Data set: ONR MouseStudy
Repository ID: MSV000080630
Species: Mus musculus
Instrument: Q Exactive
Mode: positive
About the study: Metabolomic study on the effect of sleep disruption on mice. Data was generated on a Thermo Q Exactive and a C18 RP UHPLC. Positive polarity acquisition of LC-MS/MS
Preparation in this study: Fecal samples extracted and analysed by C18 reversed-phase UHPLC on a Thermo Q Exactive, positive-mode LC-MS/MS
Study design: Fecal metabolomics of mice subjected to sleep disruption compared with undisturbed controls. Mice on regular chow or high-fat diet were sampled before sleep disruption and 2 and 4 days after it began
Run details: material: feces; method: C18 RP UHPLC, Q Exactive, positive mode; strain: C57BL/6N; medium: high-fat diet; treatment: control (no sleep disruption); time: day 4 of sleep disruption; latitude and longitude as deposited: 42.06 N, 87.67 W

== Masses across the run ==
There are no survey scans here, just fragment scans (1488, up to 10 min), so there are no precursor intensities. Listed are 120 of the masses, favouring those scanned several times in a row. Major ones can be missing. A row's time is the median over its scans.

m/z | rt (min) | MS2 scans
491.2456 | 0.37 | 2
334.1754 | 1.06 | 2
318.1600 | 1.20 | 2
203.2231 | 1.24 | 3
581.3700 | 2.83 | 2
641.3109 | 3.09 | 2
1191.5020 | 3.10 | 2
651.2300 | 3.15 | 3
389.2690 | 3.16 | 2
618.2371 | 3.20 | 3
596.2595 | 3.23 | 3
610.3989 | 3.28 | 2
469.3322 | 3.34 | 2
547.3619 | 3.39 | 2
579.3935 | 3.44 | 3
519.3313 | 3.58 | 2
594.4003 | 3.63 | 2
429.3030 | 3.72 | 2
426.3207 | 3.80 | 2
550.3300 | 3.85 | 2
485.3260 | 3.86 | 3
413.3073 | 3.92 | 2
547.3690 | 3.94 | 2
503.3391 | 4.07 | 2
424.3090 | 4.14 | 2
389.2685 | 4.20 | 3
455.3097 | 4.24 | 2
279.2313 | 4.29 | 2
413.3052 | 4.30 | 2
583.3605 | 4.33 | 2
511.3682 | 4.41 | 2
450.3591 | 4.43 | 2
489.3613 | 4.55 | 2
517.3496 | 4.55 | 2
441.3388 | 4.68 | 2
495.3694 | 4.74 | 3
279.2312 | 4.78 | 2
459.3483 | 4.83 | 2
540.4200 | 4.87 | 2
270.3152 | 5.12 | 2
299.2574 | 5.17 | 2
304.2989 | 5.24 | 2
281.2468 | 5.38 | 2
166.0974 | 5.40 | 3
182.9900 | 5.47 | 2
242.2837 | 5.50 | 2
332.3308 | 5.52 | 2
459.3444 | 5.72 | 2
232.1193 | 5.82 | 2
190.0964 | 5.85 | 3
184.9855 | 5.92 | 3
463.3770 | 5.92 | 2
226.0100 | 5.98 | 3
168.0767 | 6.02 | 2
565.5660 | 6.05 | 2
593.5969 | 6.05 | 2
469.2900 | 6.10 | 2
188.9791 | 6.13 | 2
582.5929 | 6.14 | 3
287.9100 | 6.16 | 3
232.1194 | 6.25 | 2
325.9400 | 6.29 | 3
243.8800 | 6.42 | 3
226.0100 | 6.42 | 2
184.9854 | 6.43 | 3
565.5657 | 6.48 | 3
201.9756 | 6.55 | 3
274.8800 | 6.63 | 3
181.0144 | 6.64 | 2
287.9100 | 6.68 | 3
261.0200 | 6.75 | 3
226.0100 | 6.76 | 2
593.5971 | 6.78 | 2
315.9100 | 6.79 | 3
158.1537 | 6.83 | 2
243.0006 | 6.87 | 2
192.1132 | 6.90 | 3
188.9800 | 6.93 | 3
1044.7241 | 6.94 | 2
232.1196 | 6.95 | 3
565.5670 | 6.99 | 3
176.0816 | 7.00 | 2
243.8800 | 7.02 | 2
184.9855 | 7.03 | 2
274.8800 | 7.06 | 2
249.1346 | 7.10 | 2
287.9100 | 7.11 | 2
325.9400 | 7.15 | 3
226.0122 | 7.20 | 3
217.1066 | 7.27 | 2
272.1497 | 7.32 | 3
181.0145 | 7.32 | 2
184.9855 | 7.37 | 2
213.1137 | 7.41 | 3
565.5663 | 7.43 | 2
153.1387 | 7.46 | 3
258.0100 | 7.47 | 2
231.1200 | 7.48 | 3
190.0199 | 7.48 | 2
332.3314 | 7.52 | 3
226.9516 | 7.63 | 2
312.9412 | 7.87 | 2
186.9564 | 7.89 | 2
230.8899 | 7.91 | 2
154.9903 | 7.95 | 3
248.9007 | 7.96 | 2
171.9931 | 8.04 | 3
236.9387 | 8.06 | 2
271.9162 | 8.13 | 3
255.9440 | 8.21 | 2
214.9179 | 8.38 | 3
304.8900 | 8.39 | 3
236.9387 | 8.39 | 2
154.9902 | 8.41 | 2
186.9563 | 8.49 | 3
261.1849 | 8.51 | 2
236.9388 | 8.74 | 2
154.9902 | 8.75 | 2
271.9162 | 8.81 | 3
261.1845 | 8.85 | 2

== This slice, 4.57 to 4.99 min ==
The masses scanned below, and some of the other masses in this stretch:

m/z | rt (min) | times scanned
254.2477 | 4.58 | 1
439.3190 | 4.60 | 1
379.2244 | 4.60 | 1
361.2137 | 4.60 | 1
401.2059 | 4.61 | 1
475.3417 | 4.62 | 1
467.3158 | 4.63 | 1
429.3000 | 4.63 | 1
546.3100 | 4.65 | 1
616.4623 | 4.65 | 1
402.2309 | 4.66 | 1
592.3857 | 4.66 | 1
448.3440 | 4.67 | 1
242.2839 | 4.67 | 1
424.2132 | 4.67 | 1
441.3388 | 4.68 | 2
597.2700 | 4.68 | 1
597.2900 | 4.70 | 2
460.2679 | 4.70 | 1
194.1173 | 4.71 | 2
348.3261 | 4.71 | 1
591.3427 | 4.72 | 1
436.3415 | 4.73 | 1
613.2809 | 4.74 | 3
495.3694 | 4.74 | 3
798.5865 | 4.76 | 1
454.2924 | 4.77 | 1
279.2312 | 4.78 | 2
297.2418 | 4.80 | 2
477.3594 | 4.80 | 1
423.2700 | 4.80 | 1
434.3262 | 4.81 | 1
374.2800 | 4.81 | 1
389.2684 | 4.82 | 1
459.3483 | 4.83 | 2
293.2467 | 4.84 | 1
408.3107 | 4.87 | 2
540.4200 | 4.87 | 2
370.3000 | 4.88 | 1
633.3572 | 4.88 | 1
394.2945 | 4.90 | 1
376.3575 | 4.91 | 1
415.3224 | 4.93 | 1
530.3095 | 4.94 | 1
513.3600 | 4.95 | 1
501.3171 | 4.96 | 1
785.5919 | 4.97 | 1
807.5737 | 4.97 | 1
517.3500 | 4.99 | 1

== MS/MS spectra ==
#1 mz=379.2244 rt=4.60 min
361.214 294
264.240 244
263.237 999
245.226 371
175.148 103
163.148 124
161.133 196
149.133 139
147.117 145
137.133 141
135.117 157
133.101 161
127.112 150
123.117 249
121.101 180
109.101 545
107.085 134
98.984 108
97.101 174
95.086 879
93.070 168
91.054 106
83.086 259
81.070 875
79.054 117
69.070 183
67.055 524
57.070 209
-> Likely formula C18H35O6P ([M+H]+, ion C18H36O6P+). Another ion of the same compound would help confirm this.
Peaks:
- m/z 361.214 C18H34O5P+ (H2O lost)
- m/z 175.148 C13H19+
- m/z 163.148 C12H19+
- m/z 161.133 C12H17+
- m/z 149.133 C11H17+
- m/z 147.117 C11H15+
- m/z 137.133 C10H17+
- m/z 135.117 C10H15+
- m/z 133.101 C10H13+
- m/z 127.112 C8H15O+
- m/z 123.117 C9H15+
- m/z 109.101 C8H13+
- m/z 107.085 C8H11+
- m/z 98.984 H4O4P+
- m/z 97.101 C7H13+
- m/z 95.086 C7H11+
- m/z 93.070 C7H9+
- m/z 91.054 C7H7+
- m/z 83.086 C6H11+
- m/z 81.070 C6H9+
- m/z 79.054 C6H7+
- m/z 69.070 C5H9+
- m/z 67.055 C5H7+
- m/z 57.070 C4H9+

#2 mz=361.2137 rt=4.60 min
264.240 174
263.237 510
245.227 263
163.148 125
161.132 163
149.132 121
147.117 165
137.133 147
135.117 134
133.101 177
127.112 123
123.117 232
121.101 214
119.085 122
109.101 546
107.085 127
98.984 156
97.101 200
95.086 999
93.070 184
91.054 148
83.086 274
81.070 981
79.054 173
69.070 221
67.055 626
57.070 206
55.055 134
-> Elutes with scan 1, and together they fit one molecule, C18H35O6P, as [M+H]+ there and [M+H-H2O]+ here. Going by this scan only: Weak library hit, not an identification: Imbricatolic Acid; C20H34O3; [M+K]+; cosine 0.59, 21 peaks. Tentative formulas, best first: C18H34O5P+ 0.14. Precursor loses H3PO4 to 263.237. By mass alone: 163.148 C12H19+, 161.132 C12H17+, 149.132 C11H17+, 147.117 C11H15+, 137.133 C10H17+, 135.117 C10H15+, 133.101 C10H13+, 123.117 C9H15+, 119.085 C9H11+, 109.101 C8H13+, 107.085 C8H11+, 97.101 C7H13+, 95.086 C7H11+, 93.070 C7H9+, 91.054 C7H7+, 83.086 C6H11+, 81.070 C6H9+, 79.054 C6H7+, 69.070 C5H9+, 67.055 C5H7+, 57.070 C4H9+, 55.055 C4H7+.

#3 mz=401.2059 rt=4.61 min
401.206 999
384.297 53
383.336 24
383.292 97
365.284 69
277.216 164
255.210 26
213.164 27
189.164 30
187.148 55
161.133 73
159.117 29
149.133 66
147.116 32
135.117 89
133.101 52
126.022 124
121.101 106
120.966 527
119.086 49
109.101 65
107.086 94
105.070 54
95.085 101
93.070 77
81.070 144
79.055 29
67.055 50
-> Elutes with scan 1, and together they fit one molecule, C18H35O6P, as [M+H]+ there and [M+Na]+ here. The ion is then C18H35NaO6P+.
Peaks:
- m/z 401.206 precursor
- m/z 213.164 C16H21+
- m/z 189.164 C14H21+
- m/z 187.148 C14H19+
- m/z 161.133 C12H17+
- m/z 159.117 C12H15+
- m/z 149.133 C11H17+
- m/z 147.116 C11H15+
- m/z 135.117 C10H15+
- m/z 133.101 C10H13+
- m/z 119.086 C9H11+
- m/z 109.101 C8H13+
- m/z 107.086 C8H11+
- m/z 105.070 C8H9+
- m/z 95.085 C7H11+
- m/z 93.070 C7H9+
- m/z 81.070 C6H9+
- m/z 79.055 C6H7+
- m/z 67.055 C5H7+
Possible structures for C18H35O6P [M+Na]+ (probability):
- 20% 12-phosphonooxy-(9E)-octadecenoate, CCCCCCC(CC=CCCCCCCCC(=O)O)OP(=O)(O)O
- 5% O=C(O)CCCCCCCC=CCCCCCCCCOP(=O)(O)O (in silico)
- 4% phosphono (Z,12R)-12-hydroxyoctadec-9-enoate, CCCCCCC(O)CC=CCCCCCCCC(=O)OP(=O)(O)O
- 71% none of these

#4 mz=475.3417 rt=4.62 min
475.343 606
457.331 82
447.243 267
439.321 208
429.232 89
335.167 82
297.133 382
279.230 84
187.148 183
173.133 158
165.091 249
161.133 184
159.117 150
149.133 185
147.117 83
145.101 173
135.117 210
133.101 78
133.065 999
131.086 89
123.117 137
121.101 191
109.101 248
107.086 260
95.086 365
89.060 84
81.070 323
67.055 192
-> Best ion formula, uncertain: C29H47O5+. Another ion of the same compound would help confirm this.
Peaks:
- m/z 475.343 precursor
- m/z 457.331 C29H45O4+ (H2O lost)
- m/z 439.321 C29H43O3+ (2 H2O lost)
- m/z 279.230 C18H31O2+
- m/z 187.148 C14H19+
- m/z 173.133 C13H17+
- m/z 165.091 C10H13O2+
- m/z 161.133 C12H17+
- m/z 159.117 C12H15+
- m/z 149.133 C11H17+
- m/z 147.117 C11H15+
- m/z 145.101 C11H13+
- m/z 135.117 C10H15+
- m/z 133.101 C10H13+
- m/z 133.065 C9H9O+
- m/z 131.086 C10H11+
- m/z 123.117 C9H15+
- m/z 109.101 C8H13+
- m/z 107.086 C8H11+
- m/z 95.086 C7H11+
- m/z 81.070 C6H9+
- m/z 67.055 C5H7+

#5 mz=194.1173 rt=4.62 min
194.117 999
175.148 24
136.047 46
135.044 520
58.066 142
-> [M]+ of C11H16NO2; a weak lead is (4-carboxyphenyl)methyl-trimethylazanium, C[N+](C)(C)Cc1ccc(C(=O)O)cc1 or something close to it.
Peaks:
- m/z 194.117 precursor
- m/z 135.044 C8H7O2+ (C3H9N lost)
- m/z 58.066 C3H8N+
Possible structures for C11H16NO2 [M]+ (probability):
- 28% (4-carboxyphenyl)methyl-trimethylazanium, C[N+](C)(C)Cc1ccc(C(=O)O)cc1
- 6% (3-carboxyphenyl)methyl-trimethylazanium, C[N+](C)(C)Cc1cccc(C(=O)O)c1
- 66% none of these

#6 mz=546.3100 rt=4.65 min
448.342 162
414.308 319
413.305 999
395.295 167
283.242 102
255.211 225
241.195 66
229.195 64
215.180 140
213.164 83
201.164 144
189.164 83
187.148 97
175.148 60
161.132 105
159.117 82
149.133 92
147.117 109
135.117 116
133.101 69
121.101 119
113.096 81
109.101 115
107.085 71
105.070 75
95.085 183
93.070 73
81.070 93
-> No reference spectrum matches. No formula scored well. By mass alone: 161.132 C12H17+, 159.117 C12H15+, 149.133 C11H17+, 147.117 C11H15+, 135.117 C10H15+, 133.101 C10H13+, 109.101 C8H13+, 107.085 C8H11+, 105.070 C8H9+, 95.085 C7H11+, 93.070 C7H9+, 81.070 C6H9+.

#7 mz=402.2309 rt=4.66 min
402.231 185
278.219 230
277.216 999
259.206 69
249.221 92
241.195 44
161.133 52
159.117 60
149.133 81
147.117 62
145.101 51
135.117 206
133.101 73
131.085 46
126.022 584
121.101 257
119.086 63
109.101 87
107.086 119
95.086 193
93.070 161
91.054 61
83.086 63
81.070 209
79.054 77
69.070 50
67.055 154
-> Tentatively the lipid FA 18:3;O amide of taurine (C20H35NO5S, [M+H]+).
Peaks:
- m/z 402.231 precursor
- m/z 277.216 C18H29O2+
- m/z 259.206 C18H27O+
- m/z 249.221 C17H29O+
- m/z 241.195 C18H25+
- m/z 161.133 C12H17+
- m/z 159.117 C12H15+
- m/z 149.133 C11H17+
- m/z 147.117 C11H15+
- m/z 145.101 C11H13+
- m/z 135.117 C10H15+
- m/z 133.101 C10H13+
- m/z 131.085 C10H11+
- m/z 126.022 C2H8NO3S+
- m/z 119.086 C9H11+
- m/z 109.101 C8H13+
- m/z 107.086 C8H11+
- m/z 95.086 C7H11+
- m/z 93.070 C7H9+
- m/z 91.054 C7H7+
- m/z 83.086 C6H11+
- m/z 81.070 C6H9+
- m/z 79.054 C6H7+
- m/z 69.070 C5H9+
- m/z 67.055 C5H7+

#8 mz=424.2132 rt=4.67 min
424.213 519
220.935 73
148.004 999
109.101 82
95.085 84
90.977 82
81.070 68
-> Appears at about the same time as scan 7, and together they fit one molecule, C20H35NO5S, as [M+H]+ there and [M+Na]+ here. That would make the ion C20H35NNaO5S+.
Peaks:
- m/z 424.213 precursor
- m/z 109.101 C8H13+
- m/z 95.085 C7H11+
- m/z 81.070 C6H9+

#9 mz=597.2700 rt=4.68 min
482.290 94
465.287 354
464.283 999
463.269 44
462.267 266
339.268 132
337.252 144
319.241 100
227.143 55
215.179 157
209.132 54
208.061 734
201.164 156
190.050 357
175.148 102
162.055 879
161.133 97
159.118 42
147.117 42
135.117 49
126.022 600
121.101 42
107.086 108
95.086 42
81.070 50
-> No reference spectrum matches. No formula scored well. By mass alone: 161.133 C12H17+, 107.086 C8H11+.

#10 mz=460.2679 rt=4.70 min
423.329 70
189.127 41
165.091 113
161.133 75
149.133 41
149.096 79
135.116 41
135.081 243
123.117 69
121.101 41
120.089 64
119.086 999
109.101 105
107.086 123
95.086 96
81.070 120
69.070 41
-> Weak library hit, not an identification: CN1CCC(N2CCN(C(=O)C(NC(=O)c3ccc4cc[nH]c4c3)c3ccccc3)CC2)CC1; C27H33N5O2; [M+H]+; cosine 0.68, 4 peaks. Tentative formulas, best first: C26H38NO6+ 0.33. By mass alone: 161.133 C12H17+, 123.117 C9H15+, 119.086 C9H11+, 109.101 C8H13+, 107.086 C8H11+, 95.086 C7H11+, 81.070 C6H9+.

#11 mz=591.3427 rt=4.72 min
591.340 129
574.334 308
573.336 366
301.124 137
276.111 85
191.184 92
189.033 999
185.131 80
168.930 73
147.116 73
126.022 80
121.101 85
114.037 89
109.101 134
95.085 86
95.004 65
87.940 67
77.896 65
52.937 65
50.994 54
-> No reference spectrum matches. No formula scored well. By mass alone: 147.116 C11H15+, 109.101 C8H13+, 95.085 C7H11+.

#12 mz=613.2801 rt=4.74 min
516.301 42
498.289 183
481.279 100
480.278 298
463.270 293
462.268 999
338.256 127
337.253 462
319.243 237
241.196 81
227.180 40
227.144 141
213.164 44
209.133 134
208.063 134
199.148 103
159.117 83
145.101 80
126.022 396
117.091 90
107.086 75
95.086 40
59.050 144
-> [M+NH4]+ of C26H45NO10S2; a weak lead is 3-Sulfocholyltaurine, CC(CCC(=O)NCCS(=O)(=O)O)C1CCC2C3C(O)CC4CC(OS(=O)(=O)O)CCC4(C)C3CC(O)C12C or something close to it. Likely class: Steroids and steroid derivatives.
Peaks:
- m/z 516.301 C26H46NO7S+ (H3NO3S lost)
- m/z 462.268 C22H40NO9+
- m/z 241.196 C18H25+
- m/z 227.180 C17H23+
- m/z 227.144 C16H19O+
- m/z 213.164 C16H21+
- m/z 208.063 C7H14NO4S+
- m/z 199.148 C15H19+
- m/z 159.117 C12H15+
- m/z 145.101 C11H13+
- m/z 126.022 C2H8NO3S+
- m/z 117.091 C6H13O2+
- m/z 107.086 C8H11+
- m/z 95.086 C7H11+
- m/z 59.050 C3H7O+
Possible structures for C26H45NO10S2 [M+NH4]+ (probability):
- 28% 3-Sulfocholyltaurine, CC(CCC(=O)NCCS(=O)(=O)O)C1CCC2C3C(O)CC4CC(OS(=O)(=O)O)CCC4(C)C3CC(O)C12C
- 14% CC(CCC(=O)NCCS(=O)(=O)O)C1CCC2C3C(OS(=O)(=O)O)CC4CC(O)CCC4(C)C3CC(O)C12C
- 3% CC(CCC(=O)NCCS(=O)(=O)O)C1CCC2C3C(O)CC4CC(O)CCC4(C)C3CC(OS(=O)(=O)O)C12C (in silico)
- 55% none of these

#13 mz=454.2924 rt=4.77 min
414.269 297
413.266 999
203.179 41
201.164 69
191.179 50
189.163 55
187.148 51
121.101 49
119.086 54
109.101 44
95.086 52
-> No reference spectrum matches. No formula scored well. By mass alone: 119.086 C9H11+, 95.086 C7H11+.

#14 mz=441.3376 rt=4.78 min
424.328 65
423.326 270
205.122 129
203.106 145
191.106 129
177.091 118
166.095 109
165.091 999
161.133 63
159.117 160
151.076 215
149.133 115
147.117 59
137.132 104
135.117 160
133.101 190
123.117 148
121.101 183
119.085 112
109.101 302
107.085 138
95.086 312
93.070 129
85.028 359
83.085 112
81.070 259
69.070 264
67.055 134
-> Best ion formula, uncertain: C29H45O3+. A better scan would help confirm this.
Peaks:
- m/z 423.326 C29H43O2+ (H2O lost)
- m/z 205.122 C13H17O2+
- m/z 203.106 C13H15O2+
- m/z 191.106 C12H15O2+
- m/z 177.091 C11H13O2+
- m/z 165.091 C10H13O2+
- m/z 161.133 C12H17+
- m/z 159.117 C12H15+
- m/z 151.076 C9H11O2+
- m/z 149.133 C11H17+
- m/z 147.117 C11H15+
- m/z 137.132 C10H17+
- m/z 135.117 C10H15+
- m/z 133.101 C10H13+
- m/z 123.117 C9H15+
- m/z 119.085 C9H11+
- m/z 109.101 C8H13+
- m/z 107.085 C8H11+
- m/z 95.086 C7H11+
- m/z 93.070 C7H9+
- m/z 85.028 C4H5O2+
- m/z 83.085 C6H11+
- m/z 81.070 C6H9+
- m/z 69.070 C5H9+
- m/z 67.055 C5H7+

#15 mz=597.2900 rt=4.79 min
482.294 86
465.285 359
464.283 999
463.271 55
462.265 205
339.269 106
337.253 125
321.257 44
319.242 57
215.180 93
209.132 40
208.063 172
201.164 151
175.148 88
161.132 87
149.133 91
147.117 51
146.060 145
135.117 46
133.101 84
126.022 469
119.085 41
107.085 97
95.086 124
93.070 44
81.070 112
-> Best ion formula, uncertain: C28H46NaO12+. The call may need more than this one scan.

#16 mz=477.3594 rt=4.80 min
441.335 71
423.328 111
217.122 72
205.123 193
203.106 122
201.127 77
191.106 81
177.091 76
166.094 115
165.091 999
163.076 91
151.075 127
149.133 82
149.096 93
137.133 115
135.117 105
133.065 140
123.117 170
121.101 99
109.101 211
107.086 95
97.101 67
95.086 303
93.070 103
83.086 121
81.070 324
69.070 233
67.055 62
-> Likely formula C29H48O5 ([M+H]+, ion C29H49O5+). Likely class: Prenol lipids.
Peaks:
- m/z 441.335 C29H45O3+ (2 H2O lost)
- m/z 423.328 C29H43O2+ (3 H2O lost)
- m/z 217.122 C14H17O2+
- m/z 205.123 C13H17O2+
- m/z 203.106 C13H15O2+
- m/z 201.127 C14H17O+
- m/z 191.106 C12H15O2+
- m/z 177.091 C11H13O2+
- m/z 165.091 C10H13O2+
- m/z 163.076 C10H11O2+
- m/z 151.075 C9H11O2+
- m/z 149.133 C11H17+
- m/z 149.096 C10H13O+
- m/z 137.133 C10H17+
- m/z 135.117 C10H15+
- m/z 133.065 C9H9O+
- m/z 123.117 C9H15+
- m/z 109.101 C8H13+
- m/z 107.086 C8H11+
- m/z 97.101 C7H13+
- m/z 95.086 C7H11+
- m/z 93.070 C7H9+
- m/z 83.086 C6H11+
- m/z 81.070 C6H9+
- m/z 69.070 C5H9+
- m/z 67.055 C5H7+
Possible structures for C29H48O5 [M+H]+ (probability):
- 20% CC1=C(C)C(=O)C(CCC(C)(O)CCCC(C)CCCC(C)CCCC(C)C(=O)O)=C(C)C1=O
- 80% none of these

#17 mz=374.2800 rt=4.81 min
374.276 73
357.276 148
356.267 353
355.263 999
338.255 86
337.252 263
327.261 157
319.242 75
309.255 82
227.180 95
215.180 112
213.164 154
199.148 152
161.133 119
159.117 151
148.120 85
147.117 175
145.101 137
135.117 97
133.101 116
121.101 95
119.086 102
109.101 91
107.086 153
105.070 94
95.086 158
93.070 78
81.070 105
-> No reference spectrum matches. No formula scored well. By mass alone: 161.133 C12H17+, 159.117 C12H15+, 147.117 C11H15+, 145.101 C11H13+, 135.117 C10H15+, 133.101 C10H13+, 119.086 C9H11+, 109.101 C8H13+, 107.086 C8H11+, 105.070 C8H9+, 95.086 C7H11+, 93.070 C7H9+, 81.070 C6H9+.

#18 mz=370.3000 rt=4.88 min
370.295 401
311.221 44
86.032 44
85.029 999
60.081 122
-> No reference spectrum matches. No formula scored well. By mass alone: 85.029 C4H5O2+, 60.081 C3H10N+. Possible markers: 85.029 (the acylcarnitine marker).

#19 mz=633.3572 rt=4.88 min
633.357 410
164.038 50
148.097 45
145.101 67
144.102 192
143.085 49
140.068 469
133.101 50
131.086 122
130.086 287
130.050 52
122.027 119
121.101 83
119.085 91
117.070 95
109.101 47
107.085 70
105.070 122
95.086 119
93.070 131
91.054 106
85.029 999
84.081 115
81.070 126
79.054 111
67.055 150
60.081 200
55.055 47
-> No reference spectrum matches. No formula scored well. By mass alone: 145.101 C11H13+, 133.101 C10H13+, 131.086 C10H11+, 130.050 C5H8NO3+, 119.085 C9H11+, 117.070 C9H9+, 107.085 C8H11+, 105.070 C8H9+, 95.086 C7H11+, 93.070 C7H9+, 91.054 C7H7+, 85.029 C4H5O2+, 84.081 C5H10N+, 81.070 C6H9+, 79.054 C6H7+, 67.055 C5H7+, 60.081 C3H10N+. Possible markers: 85.029 (the acylcarnitine marker).

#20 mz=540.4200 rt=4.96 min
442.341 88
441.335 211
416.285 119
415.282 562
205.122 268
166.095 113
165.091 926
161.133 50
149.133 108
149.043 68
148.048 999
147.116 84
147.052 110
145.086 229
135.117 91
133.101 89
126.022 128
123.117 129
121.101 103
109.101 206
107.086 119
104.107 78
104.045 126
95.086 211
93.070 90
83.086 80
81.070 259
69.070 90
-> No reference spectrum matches. No formula scored well. By mass alone: 149.133 C11H17+, 147.116 C11H15+, 135.117 C10H15+, 133.101 C10H13+, 123.117 C9H15+, 109.101 C8H13+, 107.086 C8H11+, 104.107 C5H14NO+, 95.086 C7H11+, 93.070 C7H9+, 83.086 C6H11+, 81.070 C6H9+, 69.070 C5H9+.

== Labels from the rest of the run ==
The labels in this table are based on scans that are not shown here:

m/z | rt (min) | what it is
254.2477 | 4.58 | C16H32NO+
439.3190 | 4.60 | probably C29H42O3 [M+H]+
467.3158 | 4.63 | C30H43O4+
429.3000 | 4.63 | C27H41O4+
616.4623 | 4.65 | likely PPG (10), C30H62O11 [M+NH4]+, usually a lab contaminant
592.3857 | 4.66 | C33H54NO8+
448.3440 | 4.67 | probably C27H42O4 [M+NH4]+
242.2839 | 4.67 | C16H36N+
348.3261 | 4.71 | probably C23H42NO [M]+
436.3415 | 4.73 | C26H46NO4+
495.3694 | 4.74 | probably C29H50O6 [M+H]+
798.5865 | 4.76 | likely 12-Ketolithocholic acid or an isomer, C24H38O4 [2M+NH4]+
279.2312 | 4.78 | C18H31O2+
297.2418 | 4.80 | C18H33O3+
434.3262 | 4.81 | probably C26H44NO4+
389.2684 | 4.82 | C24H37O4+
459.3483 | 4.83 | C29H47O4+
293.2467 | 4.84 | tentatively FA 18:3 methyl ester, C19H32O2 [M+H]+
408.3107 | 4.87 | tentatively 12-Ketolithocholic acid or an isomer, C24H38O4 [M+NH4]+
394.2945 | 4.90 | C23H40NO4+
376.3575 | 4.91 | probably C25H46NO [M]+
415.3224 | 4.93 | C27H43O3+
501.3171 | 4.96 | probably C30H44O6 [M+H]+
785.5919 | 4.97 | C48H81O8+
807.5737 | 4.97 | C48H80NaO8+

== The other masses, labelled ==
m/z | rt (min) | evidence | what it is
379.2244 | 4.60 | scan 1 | probably C18H35O6P [M+H]+
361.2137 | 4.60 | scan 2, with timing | probably [M+H-H2O]+ of the molecule that gives 379.2244 (C18H35O6P)
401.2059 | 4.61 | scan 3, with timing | probably [M+Na]+ of the molecule that gives 379.2244 (C18H35O6P)
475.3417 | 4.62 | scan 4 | tentatively C29H47O5+
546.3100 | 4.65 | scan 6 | unknown
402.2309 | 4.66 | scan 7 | tentatively FA 18:3;O amide of taurine, C20H35NO5S [M+H]+
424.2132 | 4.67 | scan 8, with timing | probably [M+Na]+ of the molecule that gives 402.2309 (tentatively FA 18:3;O amide of taurine)
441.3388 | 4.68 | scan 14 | tentatively C29H45O3+
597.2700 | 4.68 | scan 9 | unknown
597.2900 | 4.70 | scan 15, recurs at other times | tentatively C28H46NaO12+ (perhaps background, or a peak's tail)
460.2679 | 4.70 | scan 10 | unknown
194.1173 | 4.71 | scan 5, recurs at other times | tentatively (4-carboxyphenyl)methyl-trimethylazanium or an isomer, C11H16NO2 [M]+, usually a lab contaminant (perhaps background, or a peak's tail)
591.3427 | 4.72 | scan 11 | unknown
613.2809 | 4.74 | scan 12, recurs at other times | tentatively 3-Sulfocholyltaurine or an isomer, C26H45NO10S2 [M+NH4]+ (perhaps background, or a peak's tail)
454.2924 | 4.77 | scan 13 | unknown
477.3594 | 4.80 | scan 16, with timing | probably [M+H-H2O]+ of the molecule that gives 495.3694 (C29H50O6)
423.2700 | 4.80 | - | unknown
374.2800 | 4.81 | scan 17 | unknown
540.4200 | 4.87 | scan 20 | unknown
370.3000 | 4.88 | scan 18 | unknown
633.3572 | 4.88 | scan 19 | unknown
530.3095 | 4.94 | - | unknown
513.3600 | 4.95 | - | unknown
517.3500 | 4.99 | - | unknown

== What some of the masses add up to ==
- At 4.60 min, 3 masses probably come from one molecule, C18H35O6P: 379.2244 [M+H]+, 401.2059 [M+Na]+ and 361.2137 [M+H-H2O]+.
- At 4.66 min, 2 masses probably come from one molecule, tentatively FA 18:3;O amide of taurine (C20H35NO5S): 402.2309 [M+H]+ and 424.2132 [M+Na]+.
- At 4.74 min, 2 masses probably come from one molecule, C29H50O6: 495.3694 [M+H]+ and 477.3594 [M+H-H2O]+.